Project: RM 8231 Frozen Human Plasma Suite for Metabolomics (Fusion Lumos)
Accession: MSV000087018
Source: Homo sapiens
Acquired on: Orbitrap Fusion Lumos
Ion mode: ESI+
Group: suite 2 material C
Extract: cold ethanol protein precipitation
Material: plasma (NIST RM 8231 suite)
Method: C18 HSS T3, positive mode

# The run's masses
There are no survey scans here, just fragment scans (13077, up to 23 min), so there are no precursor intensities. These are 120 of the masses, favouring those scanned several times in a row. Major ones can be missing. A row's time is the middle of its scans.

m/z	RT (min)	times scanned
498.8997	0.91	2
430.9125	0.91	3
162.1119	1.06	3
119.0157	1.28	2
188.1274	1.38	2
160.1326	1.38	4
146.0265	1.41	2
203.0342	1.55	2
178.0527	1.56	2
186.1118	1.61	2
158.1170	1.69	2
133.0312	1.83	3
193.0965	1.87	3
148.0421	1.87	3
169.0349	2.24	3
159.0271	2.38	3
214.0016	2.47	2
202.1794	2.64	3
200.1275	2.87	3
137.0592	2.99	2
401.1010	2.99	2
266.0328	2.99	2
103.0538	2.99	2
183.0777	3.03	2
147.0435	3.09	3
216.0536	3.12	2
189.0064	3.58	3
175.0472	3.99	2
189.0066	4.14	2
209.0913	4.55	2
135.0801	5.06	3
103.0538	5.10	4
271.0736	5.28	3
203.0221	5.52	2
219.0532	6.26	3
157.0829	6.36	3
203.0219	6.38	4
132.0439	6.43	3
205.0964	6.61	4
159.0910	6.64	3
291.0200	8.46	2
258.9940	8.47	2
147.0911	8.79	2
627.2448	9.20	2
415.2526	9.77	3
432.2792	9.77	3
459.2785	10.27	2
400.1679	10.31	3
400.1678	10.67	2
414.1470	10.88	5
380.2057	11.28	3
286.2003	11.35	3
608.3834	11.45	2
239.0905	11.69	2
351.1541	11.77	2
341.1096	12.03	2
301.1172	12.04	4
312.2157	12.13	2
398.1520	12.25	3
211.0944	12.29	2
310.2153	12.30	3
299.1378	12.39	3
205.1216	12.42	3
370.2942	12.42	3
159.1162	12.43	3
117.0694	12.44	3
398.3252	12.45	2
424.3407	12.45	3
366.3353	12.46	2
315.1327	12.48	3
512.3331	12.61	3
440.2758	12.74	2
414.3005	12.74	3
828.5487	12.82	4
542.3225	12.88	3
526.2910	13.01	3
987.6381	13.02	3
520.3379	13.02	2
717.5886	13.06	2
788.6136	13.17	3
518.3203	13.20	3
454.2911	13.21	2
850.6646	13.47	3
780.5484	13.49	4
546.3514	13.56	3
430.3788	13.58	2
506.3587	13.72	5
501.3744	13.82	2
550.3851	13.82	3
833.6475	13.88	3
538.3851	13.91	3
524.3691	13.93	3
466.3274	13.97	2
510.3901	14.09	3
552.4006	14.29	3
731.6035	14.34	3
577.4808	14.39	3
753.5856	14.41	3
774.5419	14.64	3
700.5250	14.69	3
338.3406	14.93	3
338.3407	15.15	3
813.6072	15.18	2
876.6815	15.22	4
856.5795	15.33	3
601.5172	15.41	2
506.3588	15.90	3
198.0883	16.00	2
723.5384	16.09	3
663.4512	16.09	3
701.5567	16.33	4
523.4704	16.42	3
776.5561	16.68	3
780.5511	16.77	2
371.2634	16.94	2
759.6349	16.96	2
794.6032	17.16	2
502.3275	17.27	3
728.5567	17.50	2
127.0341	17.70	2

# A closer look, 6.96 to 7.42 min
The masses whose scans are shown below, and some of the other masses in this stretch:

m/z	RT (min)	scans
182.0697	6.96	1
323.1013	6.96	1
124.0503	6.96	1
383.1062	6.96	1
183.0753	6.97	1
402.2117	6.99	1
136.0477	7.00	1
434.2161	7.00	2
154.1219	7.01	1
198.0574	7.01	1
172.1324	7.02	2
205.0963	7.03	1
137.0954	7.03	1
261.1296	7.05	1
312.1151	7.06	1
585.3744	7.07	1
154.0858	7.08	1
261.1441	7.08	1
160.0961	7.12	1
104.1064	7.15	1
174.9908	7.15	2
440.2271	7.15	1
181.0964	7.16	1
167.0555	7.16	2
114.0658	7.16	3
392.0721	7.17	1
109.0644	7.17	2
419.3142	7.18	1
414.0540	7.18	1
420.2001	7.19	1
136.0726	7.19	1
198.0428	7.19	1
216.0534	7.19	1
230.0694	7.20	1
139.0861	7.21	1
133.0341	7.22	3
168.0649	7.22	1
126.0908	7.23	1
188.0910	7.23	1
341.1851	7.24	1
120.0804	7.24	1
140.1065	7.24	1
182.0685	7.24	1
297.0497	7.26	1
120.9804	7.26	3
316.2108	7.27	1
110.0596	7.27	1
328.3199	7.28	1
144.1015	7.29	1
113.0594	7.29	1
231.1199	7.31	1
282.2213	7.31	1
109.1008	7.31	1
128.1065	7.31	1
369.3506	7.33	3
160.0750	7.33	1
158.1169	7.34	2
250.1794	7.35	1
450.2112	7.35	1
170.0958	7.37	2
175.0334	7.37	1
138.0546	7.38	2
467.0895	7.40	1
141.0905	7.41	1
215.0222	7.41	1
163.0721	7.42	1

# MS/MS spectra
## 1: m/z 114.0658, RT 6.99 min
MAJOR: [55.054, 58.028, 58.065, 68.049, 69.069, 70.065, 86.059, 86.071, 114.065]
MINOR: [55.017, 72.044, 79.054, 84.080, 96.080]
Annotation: Likely formula C4H7N3O ([M+H]+, ion C4H8N3O+).

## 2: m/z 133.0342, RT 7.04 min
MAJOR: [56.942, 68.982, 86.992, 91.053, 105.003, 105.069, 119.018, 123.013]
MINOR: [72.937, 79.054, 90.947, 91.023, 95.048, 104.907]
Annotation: Probably not a sample metabolite as such: magnesium adduct ion, MgC3H9O4+.

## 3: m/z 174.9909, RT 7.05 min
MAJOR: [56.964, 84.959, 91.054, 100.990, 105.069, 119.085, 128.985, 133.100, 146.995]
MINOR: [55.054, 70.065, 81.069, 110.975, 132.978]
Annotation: Precursor loses CO to 146.995, CH2O2 to 128.985, C2H2O3 to 100.990.

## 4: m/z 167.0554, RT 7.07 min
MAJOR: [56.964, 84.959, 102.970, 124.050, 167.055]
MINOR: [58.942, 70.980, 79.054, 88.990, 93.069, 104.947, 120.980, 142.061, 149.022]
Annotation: Precursor loses HNCO to 124.050. By mass alone: 124.050 C5H6N3O+.

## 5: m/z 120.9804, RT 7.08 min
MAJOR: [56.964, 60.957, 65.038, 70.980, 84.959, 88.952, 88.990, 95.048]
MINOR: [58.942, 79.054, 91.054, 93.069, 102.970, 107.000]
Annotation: Probably not a sample metabolite as such: calcium adduct ion, CaCH5O4+.

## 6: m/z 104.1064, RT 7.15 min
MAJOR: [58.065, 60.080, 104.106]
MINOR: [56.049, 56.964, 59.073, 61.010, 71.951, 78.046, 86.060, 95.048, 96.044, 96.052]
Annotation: [M]+ of C5H14NO; a weak lead is Choline, C[N+](C)(C)CCO or something close to it. Likely class: Organonitrogen compounds.
Peak formulas, by exact mass: m/z 58.065 C3H8N+ (loss of C2H6O); m/z 60.080 C3H10N+ (loss of C2H4O); m/z 104.106 precursor
Chance of each structure for C5H14NO [M]+: Choline, C[N+](C)(C)CCO, p=0.46; other, p=0.54

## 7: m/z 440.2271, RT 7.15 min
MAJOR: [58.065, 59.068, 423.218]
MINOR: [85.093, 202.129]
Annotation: [M+H]+ of C22H33NO8; a weak lead is CN(C)CC(c1ccc(OC2OC(C(=O)O)C(O)C(O)C2O)cc1)C1(O)CCCCC1 or something close to it. A better scan would help confirm this.
Peak formulas, by exact mass: m/z 58.065 C3H8N+

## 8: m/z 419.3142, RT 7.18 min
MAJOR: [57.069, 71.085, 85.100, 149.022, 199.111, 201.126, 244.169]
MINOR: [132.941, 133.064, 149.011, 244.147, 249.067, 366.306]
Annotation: Ion formula C26H43O4+; adduct and structure open.
Peak formulas, by exact mass: m/z 57.069 C4H9+; m/z 71.085 C5H11+; m/z 85.100 C6H13+; m/z 133.064 C9H9O+; m/z 149.022 C8H5O3+; m/z 199.111 C14H15O+; m/z 201.126 C14H17O+

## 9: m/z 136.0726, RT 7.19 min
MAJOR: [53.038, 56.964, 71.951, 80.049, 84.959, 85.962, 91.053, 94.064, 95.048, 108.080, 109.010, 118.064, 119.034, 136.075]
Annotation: Ion formula C8H10NO+; adduct and structure open.
Peak formulas, by exact mass: m/z 53.038 C4H5+ (loss of C4H5NO); m/z 80.049 C5H6N+ (loss of C3H4O); m/z 91.053 C7H7+ (loss of CH3NO); m/z 94.064 C6H8N+ (loss of C2H2O); m/z 95.048 C6H7O+ (loss of C2H3N); m/z 108.080 C7H10N+ (loss of CO); m/z 118.064 C8H8N+ (loss of H2O); m/z 136.075 precursor

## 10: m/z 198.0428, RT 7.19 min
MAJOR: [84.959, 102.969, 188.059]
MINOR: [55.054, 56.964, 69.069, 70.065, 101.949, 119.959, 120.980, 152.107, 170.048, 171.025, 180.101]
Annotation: Probably not a sample metabolite as such: calcium adduct ion, CaC7H12NO3+.

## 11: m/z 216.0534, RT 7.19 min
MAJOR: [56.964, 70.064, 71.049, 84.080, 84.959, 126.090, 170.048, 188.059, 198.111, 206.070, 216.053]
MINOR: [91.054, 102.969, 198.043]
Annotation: Probably not a sample metabolite as such: calcium adduct ion, CaC7H14NO4+.

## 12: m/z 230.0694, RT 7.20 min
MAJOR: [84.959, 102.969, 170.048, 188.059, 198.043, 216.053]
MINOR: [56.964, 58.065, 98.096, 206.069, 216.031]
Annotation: Precursor loses CH4O to 198.043, C2H2O to 188.059, C2H4O2 to 170.048.

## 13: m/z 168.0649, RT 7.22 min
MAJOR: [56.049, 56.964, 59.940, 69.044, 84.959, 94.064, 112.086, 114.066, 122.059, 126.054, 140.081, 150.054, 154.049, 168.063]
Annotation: Ion formula probably C8H10NO3+. Much of the strong signal is not assigned to this ion.

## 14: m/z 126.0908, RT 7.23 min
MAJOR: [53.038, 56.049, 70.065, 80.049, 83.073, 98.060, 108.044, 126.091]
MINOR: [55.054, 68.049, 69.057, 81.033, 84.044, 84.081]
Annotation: Ion formula C7H12NO+; adduct and structure open.
Peak formulas, by exact mass: m/z 53.038 C4H5+ (loss of C3H7NO); m/z 55.054 C4H7+ (loss of C3H5NO); m/z 56.049 C3H6N+ (loss of C4H6O); m/z 68.049 C4H6N+ (loss of C3H6O); m/z 70.065 C4H8N+ (loss of C3H4O); m/z 80.049 C5H6N+ (loss of C2H6O); m/z 81.033 C5H5O+ (loss of C2H7N); m/z 84.044 C4H6NO+ (loss of C3H6); m/z 84.081 C5H10N+ (loss of C2H2O); m/z 98.060 C5H8NO+ (loss of C2H4); m/z 126.091 precursor

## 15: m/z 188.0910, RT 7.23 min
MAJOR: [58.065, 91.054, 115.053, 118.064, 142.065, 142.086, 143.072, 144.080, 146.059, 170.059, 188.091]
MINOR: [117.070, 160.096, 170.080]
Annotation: Ion formula probably C8H14NO4+. Much of the strong signal is not assigned to this ion.

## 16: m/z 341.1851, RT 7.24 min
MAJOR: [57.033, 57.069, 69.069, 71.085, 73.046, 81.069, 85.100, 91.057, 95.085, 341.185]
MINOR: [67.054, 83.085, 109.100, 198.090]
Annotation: Ion formula probably C20H25N2O3+.
Peak formulas, by exact mass: m/z 57.033 C3H5O+; m/z 57.069 C4H9+; m/z 67.054 C5H7+; m/z 69.069 C5H9+; m/z 71.085 C5H11+; m/z 81.069 C6H9+; m/z 83.085 C6H11+; m/z 85.100 C6H13+; m/z 95.085 C7H11+; m/z 109.100 C8H13+; m/z 198.090 C13H12NO+; m/z 341.185 precursor
Chance of each structure for C20H24N2O3 [M+H]+: 3-hydroxyquinidine, C=CC1(O)CN2CCC1CC2C(O)c1ccnc2ccc(OC)cc12, p=0.48; other, p=0.52

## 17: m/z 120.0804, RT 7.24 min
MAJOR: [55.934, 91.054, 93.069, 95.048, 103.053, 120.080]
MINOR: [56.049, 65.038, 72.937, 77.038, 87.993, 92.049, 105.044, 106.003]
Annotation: Ion formula C8H10N+; adduct and structure open.
Peak formulas, by exact mass: m/z 56.049 C3H6N+ (loss of C5H4); m/z 65.038 C5H5+ (loss of C3H5N); m/z 77.038 C6H5+ (loss of C2H5N); m/z 91.054 C7H7+ (loss of CH3N); m/z 92.049 C6H6N+ (loss of C2H4); m/z 93.069 C7H9+ (loss of HCN); m/z 103.053 C8H7+ (loss of NH3); m/z 120.080 precursor

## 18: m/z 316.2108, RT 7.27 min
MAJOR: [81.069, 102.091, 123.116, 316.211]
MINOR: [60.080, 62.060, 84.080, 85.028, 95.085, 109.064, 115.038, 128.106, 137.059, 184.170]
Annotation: Likely formula C16H29NO5 ([M+H]+, ion C16H30NO5+).
Peak formulas, by exact mass: m/z 62.060 C2H8NO+; m/z 81.069 C6H9+; m/z 85.028 C4H5O2+; m/z 102.091 C5H12NO+; m/z 115.038 C5H7O3+; m/z 123.116 C9H15+; m/z 128.106 C7H14NO+; m/z 316.211 precursor
Chance of each structure for C16H29NO5 [M+H]+: CC1(C)CC(OC(=O)CCCC(=O)O)CC(C)(C)N1CCO (in silico), p=0.05; COC(=O)CCC(=O)OCCN1C(C)(C)CC(O)CC1(C)C, p=0.03; COC(=O)CCC(=O)OC1CC(C)(C)N(CCO)C(C)(C)C1 (in silico), p=0.03; other, p=0.89

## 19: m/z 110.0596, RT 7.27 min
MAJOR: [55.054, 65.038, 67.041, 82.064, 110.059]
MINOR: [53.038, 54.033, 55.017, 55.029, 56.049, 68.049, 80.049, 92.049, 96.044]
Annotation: Ion formula C6H8NO+; adduct and structure open. Possibly formed in the source.
Peak formulas, by exact mass: m/z 53.038 C4H5+ (loss of C2H3NO); m/z 54.033 C3H4N+ (loss of C3H4O); m/z 55.017 C3H3O+ (loss of C3H5N); m/z 55.054 C4H7+ (loss of C2HNO); m/z 56.049 C3H6N+ (loss of C3H2O); m/z 65.038 C5H5+ (loss of CH3NO); m/z 68.049 C4H6N+ (loss of C2H2O); m/z 80.049 C5H6N+ (loss of CH2O); m/z 82.064 C5H8N+ (loss of CO); m/z 92.049 C6H6N+ (loss of H2O); m/z 96.044 C5H6NO+ (loss of CH2); m/z 110.059 precursor

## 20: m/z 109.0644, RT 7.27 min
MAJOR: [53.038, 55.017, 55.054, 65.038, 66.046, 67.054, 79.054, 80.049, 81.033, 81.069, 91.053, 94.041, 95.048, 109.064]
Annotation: Ion formula C7H9O+; adduct and structure open.
Peak formulas, by exact mass: m/z 53.038 C4H5+ (loss of C3H4O); m/z 55.017 C3H3O+ (loss of C4H6); m/z 55.054 C4H7+ (loss of C3H2O); m/z 65.038 C5H5+ (loss of C2H4O); m/z 67.054 C5H7+ (loss of C2H2O); m/z 79.054 C6H7+ (loss of CH2O); m/z 81.033 C5H5O+ (loss of C2H4); m/z 81.069 C6H9+ (loss of CO); m/z 91.053 C7H7+ (loss of H2O); m/z 94.041 C6H6O+•; m/z 95.048 C6H7O+ (loss of CH2); m/z 109.064 precursor

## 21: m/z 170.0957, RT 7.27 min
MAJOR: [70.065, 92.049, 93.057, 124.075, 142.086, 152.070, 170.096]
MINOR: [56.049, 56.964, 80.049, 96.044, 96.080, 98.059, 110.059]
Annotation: Ion formula C12H12N+; adduct and structure open. Likely class: Benzene and substituted derivatives.
Peak formulas, by exact mass: m/z 56.049 C3H6N+; m/z 70.065 C4H8N+; m/z 80.049 C5H6N+ (loss of C7H6); m/z 92.049 C6H6N+ (loss of C6H6); m/z 93.057 C6H7N+•; m/z 170.096 precursor

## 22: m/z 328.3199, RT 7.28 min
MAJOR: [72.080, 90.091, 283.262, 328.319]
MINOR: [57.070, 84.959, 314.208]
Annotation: Likely formula C20H41NO2 ([M+H]+, ion C20H42NO2+). Likely class: Fatty Acyls.
Peak formulas, by exact mass: m/z 57.070 C4H9+; m/z 72.080 C4H10N+; m/z 90.091 C4H12NO+; m/z 283.262 C18H35O2+ (loss of C2H7N); m/z 328.319 precursor
Chance of each structure for C20H41NO2 [M+H]+: 2-(dimethylamino)ethyl hexadecanoate, CCCCCCCCCCCCCCCC(=O)OCCN(C)C, p=0.16; 1-(dimethylamino)ethyl hexadecanoate, CCCCCCCCCCCCCCCC(=O)OC(C)N(C)C, p=0.09; other, p=0.75

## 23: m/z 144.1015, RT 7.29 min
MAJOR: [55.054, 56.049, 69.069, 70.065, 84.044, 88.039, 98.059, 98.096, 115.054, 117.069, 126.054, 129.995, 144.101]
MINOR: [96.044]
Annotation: Ion formula C7H14NO2+; adduct and structure open. Possibly formed in the source.
Peak formulas, by exact mass: m/z 55.054 C4H7+ (loss of C3H7NO2); m/z 56.049 C3H6N+ (loss of C4H8O2); m/z 69.069 C5H9+ (loss of C2H5NO2); m/z 70.065 C4H8N+ (loss of C3H6O2); m/z 84.044 C4H6NO+ (loss of C3H8O); m/z 88.039 C3H6NO2+ (loss of C4H8); m/z 96.044 C5H6NO+; m/z 98.059 C5H8NO+ (loss of C2H6O); m/z 98.096 C6H12N+ (loss of CH2O2); m/z 144.101 precursor

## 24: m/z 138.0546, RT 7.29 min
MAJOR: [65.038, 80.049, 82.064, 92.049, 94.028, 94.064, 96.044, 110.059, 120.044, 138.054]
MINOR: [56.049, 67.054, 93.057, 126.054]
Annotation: Ion formula C7H8NO2+; adduct and structure open.
Peak formulas, by exact mass: m/z 56.049 C3H6N+ (loss of C4H2O2); m/z 65.038 C5H5+ (loss of C2H3NO2); m/z 67.054 C5H7+ (loss of C2HNO2); m/z 80.049 C5H6N+ (loss of C2H2O2); m/z 82.064 C5H8N+ (loss of C2O2); m/z 92.049 C6H6N+ (loss of CH2O2); m/z 93.057 C6H7N+•; m/z 94.028 C5H4NO+ (loss of C2H4O); m/z 94.064 C6H8N+ (loss of CO2); m/z 96.044 C5H6NO+ (loss of C2H2O); m/z 110.059 C6H8NO+ (loss of CO); m/z 120.044 C7H6NO+ (loss of H2O); m/z 138.054 precursor

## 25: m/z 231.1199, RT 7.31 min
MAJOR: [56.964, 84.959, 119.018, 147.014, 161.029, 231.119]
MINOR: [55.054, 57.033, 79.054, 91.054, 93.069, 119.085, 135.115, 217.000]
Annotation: By mass alone: 119.085 C9H11+, 93.069 C7H9+, 91.054 C7H7+, 79.054 C6H7+, 55.054 C4H7+.

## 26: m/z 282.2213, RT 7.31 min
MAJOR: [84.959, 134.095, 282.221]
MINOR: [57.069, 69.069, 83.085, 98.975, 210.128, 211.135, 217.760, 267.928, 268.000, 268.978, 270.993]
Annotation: Ion formula C20H28N+; adduct and structure open. Likely class: Benzene and substituted derivatives.
Peak formulas, by exact mass: m/z 57.069 C4H9+; m/z 69.069 C5H9+; m/z 83.085 C6H11+; m/z 134.095 C9H12N+; m/z 211.135 C15H17N+•; m/z 282.221 precursor
Chance of each structure for C20H27N [M+H]+: N-phenyl-4-(2,4,4-trimethylpentan-2-yl)aniline, CC(C)(C)CC(C)(C)c1ccc(Nc2ccccc2)cc1, p=0.14; DBDPA, CC(C)(C)c1ccc(Nc2ccc(C(C)(C)C)cc2)cc1, p=0.04; other, p=0.82

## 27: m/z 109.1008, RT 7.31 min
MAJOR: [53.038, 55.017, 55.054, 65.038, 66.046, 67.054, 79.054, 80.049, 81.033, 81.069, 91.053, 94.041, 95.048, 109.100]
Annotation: Ion formula C8H13+; adduct and structure open.
Peak formulas, by exact mass: m/z 53.038 C4H5+ (loss of C4H8); m/z 55.054 C4H7+ (loss of C4H6); m/z 65.038 C5H5+ (loss of C3H8); m/z 67.054 C5H7+ (loss of C3H6); m/z 79.054 C6H7+ (loss of C2H6); m/z 81.069 C6H9+ (loss of C2H4); m/z 109.100 precursor

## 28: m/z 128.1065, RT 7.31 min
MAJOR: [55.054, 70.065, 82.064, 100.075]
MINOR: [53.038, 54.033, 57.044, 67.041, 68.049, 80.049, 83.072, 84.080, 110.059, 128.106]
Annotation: Ion formula C7H14NO+; adduct and structure open.
Peak formulas, by exact mass: m/z 55.054 C4H7+ (loss of C3H7NO); m/z 70.065 C4H8N+ (loss of C3H6O); m/z 80.049 C5H6N+; m/z 82.064 C5H8N+ (loss of C2H6O); m/z 100.075 C5H10NO+ (loss of C2H4); m/z 128.106 precursor

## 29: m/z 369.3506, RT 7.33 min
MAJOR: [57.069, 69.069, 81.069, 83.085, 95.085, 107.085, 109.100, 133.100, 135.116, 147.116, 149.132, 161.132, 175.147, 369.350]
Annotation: Ion formula C27H45+; adduct and structure open. Likely class: Steroids and steroid derivatives.
Peak formulas, by exact mass: m/z 57.069 C4H9+; m/z 69.069 C5H9+; m/z 81.069 C6H9+; m/z 83.085 C6H11+; m/z 95.085 C7H11+; m/z 107.085 C8H11+; m/z 109.100 C8H13+; m/z 133.100 C10H13+; m/z 135.116 C10H15+; m/z 147.116 C11H15+; m/z 149.132 C11H17+; m/z 161.132 C12H17+; m/z 175.147 C13H19+; m/z 369.350 precursor

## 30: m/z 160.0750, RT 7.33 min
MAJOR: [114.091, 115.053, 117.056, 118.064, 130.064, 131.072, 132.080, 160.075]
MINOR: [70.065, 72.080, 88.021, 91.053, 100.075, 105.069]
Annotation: Likely formula C10H9NO ([M+H]+, ion C10H10NO+). Likely class: Indoles and derivatives.
Peak formulas, by exact mass: m/z 91.053 C7H7+ (loss of C3H3NO); m/z 105.069 C8H9+ (loss of C2HNO); m/z 115.053 C9H7+ (loss of CH3NO); m/z 117.056 C8H7N+•; m/z 118.064 C8H8N+ (loss of C2H2O); m/z 130.064 C9H8N+ (loss of CH2O); m/z 131.072 C9H9N+•; m/z 132.080 C9H10N+ (loss of CO); m/z 160.075 precursor
Chance of each structure for C10H9NO [M+H]+: Indole-3-acetaldehyde, O=CCc1c[nH]c2ccccc12, p=0.37; other, p=0.63

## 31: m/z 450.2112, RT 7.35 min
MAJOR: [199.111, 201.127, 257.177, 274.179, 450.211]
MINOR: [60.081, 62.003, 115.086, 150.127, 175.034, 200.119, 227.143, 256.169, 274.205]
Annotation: Likely formula C23H31NO8 ([M+H]+, ion C23H32NO8+).

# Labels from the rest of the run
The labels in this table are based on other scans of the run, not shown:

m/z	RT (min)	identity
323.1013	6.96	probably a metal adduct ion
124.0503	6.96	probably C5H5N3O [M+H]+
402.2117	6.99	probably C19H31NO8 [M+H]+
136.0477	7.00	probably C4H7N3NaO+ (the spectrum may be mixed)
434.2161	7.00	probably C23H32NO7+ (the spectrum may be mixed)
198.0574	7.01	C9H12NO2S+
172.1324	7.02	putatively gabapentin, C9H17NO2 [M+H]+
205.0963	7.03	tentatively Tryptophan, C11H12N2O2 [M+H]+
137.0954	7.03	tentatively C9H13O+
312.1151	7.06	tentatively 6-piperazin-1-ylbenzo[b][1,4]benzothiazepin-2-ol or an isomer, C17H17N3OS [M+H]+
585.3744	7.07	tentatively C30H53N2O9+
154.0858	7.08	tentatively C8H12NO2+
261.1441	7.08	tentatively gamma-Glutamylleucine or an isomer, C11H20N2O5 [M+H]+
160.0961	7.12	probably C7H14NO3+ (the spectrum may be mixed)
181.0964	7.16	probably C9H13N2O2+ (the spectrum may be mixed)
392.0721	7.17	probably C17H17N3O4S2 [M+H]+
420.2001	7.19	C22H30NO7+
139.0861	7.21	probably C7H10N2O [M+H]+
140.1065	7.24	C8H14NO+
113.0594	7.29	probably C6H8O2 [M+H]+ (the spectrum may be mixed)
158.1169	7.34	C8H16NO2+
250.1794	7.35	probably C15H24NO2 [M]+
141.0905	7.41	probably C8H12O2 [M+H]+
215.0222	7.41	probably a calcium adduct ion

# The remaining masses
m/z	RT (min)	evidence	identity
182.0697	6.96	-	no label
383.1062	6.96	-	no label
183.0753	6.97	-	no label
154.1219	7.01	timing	probably [M+H-H2O]+ of the molecule that gives 172.1324 (putatively gabapentin)
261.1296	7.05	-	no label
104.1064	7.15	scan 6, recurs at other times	tentatively Choline or an isomer, C5H14NO [M]+ (perhaps background, or a peak's tail)
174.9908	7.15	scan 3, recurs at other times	no label (perhaps background, or a peak's tail)
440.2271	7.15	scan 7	tentatively CN(C)CC(c1ccc(OC2OC(C(=O)O)C(O)C(O)C2O)cc1)C1(O)CCCCC1 or an isomer, C22H33NO8 [M+H]+
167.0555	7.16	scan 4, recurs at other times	no label (perhaps background, or a peak's tail)
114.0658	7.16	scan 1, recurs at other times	probably C4H7N3O [M+H]+ (perhaps background, or a peak's tail)
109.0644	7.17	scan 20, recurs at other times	C7H9O+ (perhaps background, or a peak's tail)
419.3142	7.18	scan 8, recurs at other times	C26H43O4+ (perhaps background, or a peak's tail)
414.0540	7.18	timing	probably [M+Na]+ of the molecule that gives 392.0721 (C17H17N3O4S2)
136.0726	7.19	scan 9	C8H10NO+
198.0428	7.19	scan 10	probably a calcium adduct ion
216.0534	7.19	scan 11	probably a calcium adduct ion
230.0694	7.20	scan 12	no label
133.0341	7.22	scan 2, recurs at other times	probably a magnesium adduct ion (perhaps background, or a peak's tail)
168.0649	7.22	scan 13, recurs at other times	tentatively C8H10NO3+ (the spectrum may be mixed) (perhaps background, or a peak's tail)
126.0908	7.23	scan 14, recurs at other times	C7H12NO+ (perhaps background, or a peak's tail)
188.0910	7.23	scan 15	tentatively C8H14NO4+ (the spectrum may be mixed)
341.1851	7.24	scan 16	tentatively C20H25N2O3+
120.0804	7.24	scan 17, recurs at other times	C8H10N+ (perhaps background, or a peak's tail)
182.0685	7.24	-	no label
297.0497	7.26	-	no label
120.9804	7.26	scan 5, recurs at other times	probably a calcium adduct ion (perhaps background, or a peak's tail)
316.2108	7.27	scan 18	probably C16H29NO5 [M+H]+
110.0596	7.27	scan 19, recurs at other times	C6H8NO+ (perhaps background, or a peak's tail)
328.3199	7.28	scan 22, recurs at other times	probably C20H41NO2 [M+H]+ (perhaps background, or a peak's tail)
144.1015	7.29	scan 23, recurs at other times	C7H14NO2+ (perhaps background, or a peak's tail)
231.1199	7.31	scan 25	no label
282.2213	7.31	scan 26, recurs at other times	C20H28N+ (perhaps background, or a peak's tail)
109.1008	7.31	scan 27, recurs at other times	C8H13+ (perhaps background, or a peak's tail)
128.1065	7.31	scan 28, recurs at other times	C7H14NO+ (perhaps background, or a peak's tail)
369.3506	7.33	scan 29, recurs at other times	C27H45+ (perhaps background, or a peak's tail)
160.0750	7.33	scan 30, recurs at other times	probably C10H9NO [M+H]+ (perhaps background, or a peak's tail)
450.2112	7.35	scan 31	probably C23H31NO8 [M+H]+
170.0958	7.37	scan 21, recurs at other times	C12H12N+ (perhaps background, or a peak's tail)
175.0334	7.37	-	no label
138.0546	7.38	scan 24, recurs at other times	C7H8NO2+ (perhaps background, or a peak's tail)
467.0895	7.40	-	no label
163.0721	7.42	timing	probably [M+Na]+ of the molecule that gives 141.0905 (C8H12O2)

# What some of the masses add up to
- At 7.02 min, 2 masses probably come from one molecule, putatively gabapentin (C9H17NO2): 172.1324 [M+H]+ and 154.1219 [M+H-H2O]+.
- At 7.17 min, 2 masses probably come from one molecule, C17H17N3O4S2: 392.0721 [M+H]+ and 414.0540 [M+Na]+.
- At 7.41 min, 2 masses probably come from one molecule, C8H12O2: 141.0905 [M+H]+ and 163.0721 [M+Na]+.